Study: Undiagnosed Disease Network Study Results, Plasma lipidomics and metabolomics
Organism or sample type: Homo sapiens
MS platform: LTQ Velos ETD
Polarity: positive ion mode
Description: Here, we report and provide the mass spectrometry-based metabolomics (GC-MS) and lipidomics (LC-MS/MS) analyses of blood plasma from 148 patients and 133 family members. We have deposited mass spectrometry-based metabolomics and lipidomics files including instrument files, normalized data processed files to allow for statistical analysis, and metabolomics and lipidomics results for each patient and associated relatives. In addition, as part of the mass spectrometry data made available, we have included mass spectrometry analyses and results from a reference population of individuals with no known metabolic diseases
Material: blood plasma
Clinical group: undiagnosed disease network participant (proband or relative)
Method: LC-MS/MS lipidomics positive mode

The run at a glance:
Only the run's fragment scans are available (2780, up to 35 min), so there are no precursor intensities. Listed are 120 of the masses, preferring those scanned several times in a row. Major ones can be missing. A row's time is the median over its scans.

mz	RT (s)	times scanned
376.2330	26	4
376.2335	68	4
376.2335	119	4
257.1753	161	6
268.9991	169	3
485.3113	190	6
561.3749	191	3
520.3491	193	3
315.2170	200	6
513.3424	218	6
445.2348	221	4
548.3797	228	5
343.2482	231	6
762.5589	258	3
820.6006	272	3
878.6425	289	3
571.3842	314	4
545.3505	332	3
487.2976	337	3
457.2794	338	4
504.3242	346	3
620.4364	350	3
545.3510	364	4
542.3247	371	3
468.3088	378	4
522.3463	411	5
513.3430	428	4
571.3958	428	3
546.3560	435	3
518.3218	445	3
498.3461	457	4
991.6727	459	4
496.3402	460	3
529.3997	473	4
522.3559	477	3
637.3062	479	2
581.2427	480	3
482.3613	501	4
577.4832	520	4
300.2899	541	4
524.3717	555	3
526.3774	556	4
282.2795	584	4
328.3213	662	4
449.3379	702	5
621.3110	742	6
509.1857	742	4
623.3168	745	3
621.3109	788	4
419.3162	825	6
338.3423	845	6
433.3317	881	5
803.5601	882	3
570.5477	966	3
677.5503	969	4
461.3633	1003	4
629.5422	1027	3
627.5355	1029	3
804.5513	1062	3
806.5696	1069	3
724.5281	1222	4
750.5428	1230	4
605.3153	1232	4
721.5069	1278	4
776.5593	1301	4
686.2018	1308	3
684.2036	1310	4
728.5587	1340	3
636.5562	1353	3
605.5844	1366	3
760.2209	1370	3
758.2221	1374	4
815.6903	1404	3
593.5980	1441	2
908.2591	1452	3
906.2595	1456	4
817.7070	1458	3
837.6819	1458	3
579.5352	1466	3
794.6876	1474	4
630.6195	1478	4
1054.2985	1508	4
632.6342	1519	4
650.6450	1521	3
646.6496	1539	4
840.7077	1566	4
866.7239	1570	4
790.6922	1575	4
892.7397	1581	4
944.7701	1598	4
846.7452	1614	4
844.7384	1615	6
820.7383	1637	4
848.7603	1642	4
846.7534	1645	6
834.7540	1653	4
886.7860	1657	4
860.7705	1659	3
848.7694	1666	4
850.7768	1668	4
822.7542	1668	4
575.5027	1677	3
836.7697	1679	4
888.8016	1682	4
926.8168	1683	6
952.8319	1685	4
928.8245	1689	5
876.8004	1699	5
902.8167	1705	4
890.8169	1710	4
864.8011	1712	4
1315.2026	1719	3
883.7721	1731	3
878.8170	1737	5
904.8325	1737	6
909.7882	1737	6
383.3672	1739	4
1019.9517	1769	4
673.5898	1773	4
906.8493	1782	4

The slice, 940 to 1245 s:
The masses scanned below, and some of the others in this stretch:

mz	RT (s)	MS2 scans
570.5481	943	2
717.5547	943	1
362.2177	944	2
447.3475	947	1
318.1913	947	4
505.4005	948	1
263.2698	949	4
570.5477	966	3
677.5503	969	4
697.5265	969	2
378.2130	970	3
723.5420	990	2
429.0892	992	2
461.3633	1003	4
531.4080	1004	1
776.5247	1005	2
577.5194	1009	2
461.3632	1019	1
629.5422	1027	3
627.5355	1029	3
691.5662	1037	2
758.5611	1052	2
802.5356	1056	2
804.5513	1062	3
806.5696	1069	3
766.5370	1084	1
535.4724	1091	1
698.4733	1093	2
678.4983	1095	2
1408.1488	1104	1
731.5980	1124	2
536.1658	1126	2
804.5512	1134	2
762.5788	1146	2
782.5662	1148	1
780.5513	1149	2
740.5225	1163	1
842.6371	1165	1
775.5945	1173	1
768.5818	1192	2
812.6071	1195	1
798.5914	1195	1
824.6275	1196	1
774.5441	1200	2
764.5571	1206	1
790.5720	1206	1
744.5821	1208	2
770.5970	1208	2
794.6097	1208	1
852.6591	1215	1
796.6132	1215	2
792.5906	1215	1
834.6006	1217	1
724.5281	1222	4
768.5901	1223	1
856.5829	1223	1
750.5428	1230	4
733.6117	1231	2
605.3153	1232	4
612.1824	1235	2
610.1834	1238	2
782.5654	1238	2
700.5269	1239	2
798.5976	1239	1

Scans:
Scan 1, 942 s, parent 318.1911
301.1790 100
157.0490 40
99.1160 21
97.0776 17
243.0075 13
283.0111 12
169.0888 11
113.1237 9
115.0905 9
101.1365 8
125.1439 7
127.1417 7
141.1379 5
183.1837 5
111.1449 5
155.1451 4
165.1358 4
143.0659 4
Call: The ion is C15H28NO6+. This scan alone may not settle the call. Much of the strong signal is not assigned to this ion.

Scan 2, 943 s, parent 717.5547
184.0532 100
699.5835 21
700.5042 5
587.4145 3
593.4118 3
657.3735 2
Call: Tentative composition C39H78N2O7P+. This scan alone may not settle the call.

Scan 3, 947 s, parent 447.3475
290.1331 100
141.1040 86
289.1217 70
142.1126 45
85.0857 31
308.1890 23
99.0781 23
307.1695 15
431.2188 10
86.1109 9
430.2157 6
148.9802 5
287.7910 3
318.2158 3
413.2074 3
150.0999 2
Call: Tentative composition C28H47O4+. This scan alone may not settle the call. Much of the strong signal is not assigned to this ion.

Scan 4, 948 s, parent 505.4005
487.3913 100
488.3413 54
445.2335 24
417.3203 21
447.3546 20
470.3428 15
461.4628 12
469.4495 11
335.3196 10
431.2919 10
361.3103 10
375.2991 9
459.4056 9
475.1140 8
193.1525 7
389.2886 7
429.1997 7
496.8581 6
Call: Tentative composition C30H53N2O4+.

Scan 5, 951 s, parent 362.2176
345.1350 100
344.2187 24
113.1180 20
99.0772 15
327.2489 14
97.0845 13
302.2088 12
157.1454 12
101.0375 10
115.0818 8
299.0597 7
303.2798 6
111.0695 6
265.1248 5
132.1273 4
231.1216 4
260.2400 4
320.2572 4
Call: The ion is C17H32NO7+. This scan alone may not settle the call.

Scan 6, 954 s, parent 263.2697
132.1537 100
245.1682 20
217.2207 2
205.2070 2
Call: Tentative composition C14H35N2O2+. This scan alone may not settle the call. Much of the strong signal is not assigned to this ion.

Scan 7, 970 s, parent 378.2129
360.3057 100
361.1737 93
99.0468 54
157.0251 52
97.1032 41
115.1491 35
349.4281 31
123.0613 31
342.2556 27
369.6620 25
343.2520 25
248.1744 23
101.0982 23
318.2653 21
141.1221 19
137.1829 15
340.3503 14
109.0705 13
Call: Tentative composition C17H32NO8+. This scan alone may not settle the call.

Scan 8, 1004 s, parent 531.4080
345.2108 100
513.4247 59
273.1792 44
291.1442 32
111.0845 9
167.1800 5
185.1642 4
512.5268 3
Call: Tentative composition C30H59O5S+. This scan alone may not settle the call. Much of the strong signal is not assigned to this ion.

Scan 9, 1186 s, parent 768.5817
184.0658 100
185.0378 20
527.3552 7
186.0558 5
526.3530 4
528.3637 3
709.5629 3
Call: Tentative composition C44H81NO7P+. What was isolated is the M+2 isotope of that ion.

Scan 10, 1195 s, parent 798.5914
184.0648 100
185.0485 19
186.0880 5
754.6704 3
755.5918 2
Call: Tentative composition C45H83NO8P+. What was isolated is the M+2 isotope of that ion.

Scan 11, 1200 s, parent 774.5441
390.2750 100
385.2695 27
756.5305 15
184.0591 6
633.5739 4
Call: Tentative composition C45H77NO7P+. This scan alone may not settle the call.
Annotated peaks:
- 390.2750 = C20H41NO4P+
- 756.5305 = C45H75NO6P+

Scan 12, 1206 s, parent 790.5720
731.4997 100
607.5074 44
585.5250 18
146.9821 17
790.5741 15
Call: Ion C44H82NNaO7P+, likely [M+Na]+ of C44H82NO7P; structure open. Likely class: Glycerophospholipids.
Annotated peaks:
- 146.9821 = C2H5NaO4P+
- 731.4997 = C41H73NaO7P+
- 790.5741 = C44H82NNaO7P+ (precursor)

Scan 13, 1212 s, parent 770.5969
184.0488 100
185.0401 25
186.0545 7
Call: Tentative composition C47H80NO7+. This scan alone may not settle the call. Much of the strong signal is not assigned to this ion.

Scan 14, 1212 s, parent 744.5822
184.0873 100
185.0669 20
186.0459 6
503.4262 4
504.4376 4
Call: Tentative composition C42H81NO7P+. What was isolated is the M+2 isotope of that ion.

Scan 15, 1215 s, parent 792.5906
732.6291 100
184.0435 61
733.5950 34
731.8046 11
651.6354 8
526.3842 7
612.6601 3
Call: Tentative composition C46H83NO7P+.

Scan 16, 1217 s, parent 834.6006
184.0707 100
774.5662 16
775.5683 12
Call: The ion is C48H85NO8P+.

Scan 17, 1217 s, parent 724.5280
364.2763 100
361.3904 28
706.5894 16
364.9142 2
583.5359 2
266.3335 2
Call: Tentative composition C41H75NO7P+. This scan alone may not settle the call.

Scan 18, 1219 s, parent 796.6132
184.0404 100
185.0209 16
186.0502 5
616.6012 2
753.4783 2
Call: Probably PC O-38:5, C46H84NO7P, as [M+H]+. What was isolated is the M+2 isotope of that ion.

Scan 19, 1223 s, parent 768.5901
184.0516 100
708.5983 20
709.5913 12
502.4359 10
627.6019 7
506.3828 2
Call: Tentative composition C44H83NO7P+. Likely class: Glycerophospholipids.
Annotated peaks:
- 709.5913 = C43H82O5P+

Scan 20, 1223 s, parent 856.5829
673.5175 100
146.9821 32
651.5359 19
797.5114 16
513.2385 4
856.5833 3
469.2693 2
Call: A weak lead: PC 40:6, C48H84NO8P, [M+Na]+.
Annotated peaks:
- 146.9821 = C2H5NaO4P+
- 797.5114 = C45H75NaO8P+
- 856.5833 = C48H84NNaO8P+ (precursor)

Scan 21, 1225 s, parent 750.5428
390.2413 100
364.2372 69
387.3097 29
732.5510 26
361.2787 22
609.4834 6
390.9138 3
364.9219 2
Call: Tentative composition C43H77NO7P+. Likely class: Glycerophospholipids.
Annotated peaks:
- 609.4834 = C33H70O7P+

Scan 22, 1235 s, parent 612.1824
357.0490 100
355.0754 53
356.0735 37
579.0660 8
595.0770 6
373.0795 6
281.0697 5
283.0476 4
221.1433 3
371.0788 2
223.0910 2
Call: Likely siloxane background ion. This scan alone may not settle the call.

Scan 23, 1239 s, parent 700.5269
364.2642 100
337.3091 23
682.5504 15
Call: Tentative composition C39H75NO7P+. Likely class: Glycerophospholipids.
Annotated peaks:
- 337.3091 = C22H41O2+
- 364.2642 = C25H34NO+

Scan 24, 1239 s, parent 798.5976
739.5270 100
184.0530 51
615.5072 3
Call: Tentative composition C45H85NO8P+. This scan alone may not settle the call.
Annotated peaks:
- 739.5270 = C42H76O8P+

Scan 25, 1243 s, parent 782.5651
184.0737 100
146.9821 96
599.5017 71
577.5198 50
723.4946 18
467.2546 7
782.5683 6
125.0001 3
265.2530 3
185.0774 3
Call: The ion is C42H82NNaO8P+. Likely class: Glycerophospholipids.
Annotated peaks:
- 146.9821 = C2H5NaO4P+
- 467.2546 = C23H41NaO6P+
- 723.4946 = C39H73NaO8P+
- 782.5683 = C42H82NNaO8P+ (precursor)

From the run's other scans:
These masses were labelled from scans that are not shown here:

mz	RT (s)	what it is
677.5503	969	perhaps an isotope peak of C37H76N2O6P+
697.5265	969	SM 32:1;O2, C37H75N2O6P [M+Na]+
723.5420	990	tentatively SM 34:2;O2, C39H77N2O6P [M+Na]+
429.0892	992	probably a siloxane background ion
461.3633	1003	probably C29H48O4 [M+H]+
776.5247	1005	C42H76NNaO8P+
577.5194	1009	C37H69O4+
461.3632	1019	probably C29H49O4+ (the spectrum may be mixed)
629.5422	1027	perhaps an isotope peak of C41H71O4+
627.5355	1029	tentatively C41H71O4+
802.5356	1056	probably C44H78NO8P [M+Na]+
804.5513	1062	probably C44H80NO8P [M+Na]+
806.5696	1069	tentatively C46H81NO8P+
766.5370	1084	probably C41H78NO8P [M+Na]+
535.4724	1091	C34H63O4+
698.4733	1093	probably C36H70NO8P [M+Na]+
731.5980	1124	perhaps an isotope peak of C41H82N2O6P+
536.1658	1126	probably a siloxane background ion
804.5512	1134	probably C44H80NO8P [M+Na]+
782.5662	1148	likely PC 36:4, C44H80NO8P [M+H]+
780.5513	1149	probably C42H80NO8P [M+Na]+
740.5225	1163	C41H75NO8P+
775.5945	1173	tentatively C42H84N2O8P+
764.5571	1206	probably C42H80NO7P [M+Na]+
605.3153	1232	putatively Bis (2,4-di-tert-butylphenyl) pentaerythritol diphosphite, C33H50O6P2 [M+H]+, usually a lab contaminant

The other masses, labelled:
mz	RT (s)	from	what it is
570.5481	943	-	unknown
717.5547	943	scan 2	tentatively C39H78N2O7P+
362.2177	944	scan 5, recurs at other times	probably C17H32NO7+ (perhaps background, or a peak's tail)
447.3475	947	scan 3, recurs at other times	tentatively C28H47O4+ (the spectrum may be mixed) (perhaps background, or a peak's tail)
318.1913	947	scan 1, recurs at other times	probably C15H28NO6+ (the spectrum may be mixed) (perhaps background, or a peak's tail)
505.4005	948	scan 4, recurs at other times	tentatively C30H53N2O4+ (perhaps background, or a peak's tail)
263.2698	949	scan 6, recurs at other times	tentatively C14H35N2O2+ (the spectrum may be mixed) (perhaps background, or a peak's tail)
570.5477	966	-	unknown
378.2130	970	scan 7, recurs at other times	tentatively C17H32NO8+ (perhaps background, or a peak's tail)
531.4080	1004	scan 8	tentatively C30H59O5S+ (the spectrum may be mixed)
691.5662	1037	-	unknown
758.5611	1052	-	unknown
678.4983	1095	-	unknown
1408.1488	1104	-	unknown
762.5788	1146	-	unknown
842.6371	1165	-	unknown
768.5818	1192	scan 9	perhaps an isotope peak of C44H81NO7P+
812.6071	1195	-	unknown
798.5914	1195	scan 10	perhaps an isotope peak of C45H83NO8P+
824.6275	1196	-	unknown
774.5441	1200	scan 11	tentatively C45H77NO7P+
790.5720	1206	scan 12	probably C44H82NO7P [M+Na]+
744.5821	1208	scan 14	perhaps an isotope peak of C42H81NO7P+
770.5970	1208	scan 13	tentatively C47H80NO7+ (the spectrum may be mixed)
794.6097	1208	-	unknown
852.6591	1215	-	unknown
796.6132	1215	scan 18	perhaps an isotope peak of C46H85NO7P+
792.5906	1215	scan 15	tentatively C46H83NO7P+
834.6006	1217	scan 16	probably C48H85NO8P+
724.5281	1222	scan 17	tentatively C41H75NO7P+
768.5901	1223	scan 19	tentatively C44H83NO7P+
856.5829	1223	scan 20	tentatively PC 40:6, C48H84NO8P [M+Na]+
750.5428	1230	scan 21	tentatively C43H77NO7P+
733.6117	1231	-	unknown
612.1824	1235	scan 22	probably a siloxane background ion
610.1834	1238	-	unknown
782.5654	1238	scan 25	C42H82NNaO8P+
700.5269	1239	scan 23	tentatively C39H75NO7P+
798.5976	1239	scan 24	tentatively C45H85NO8P+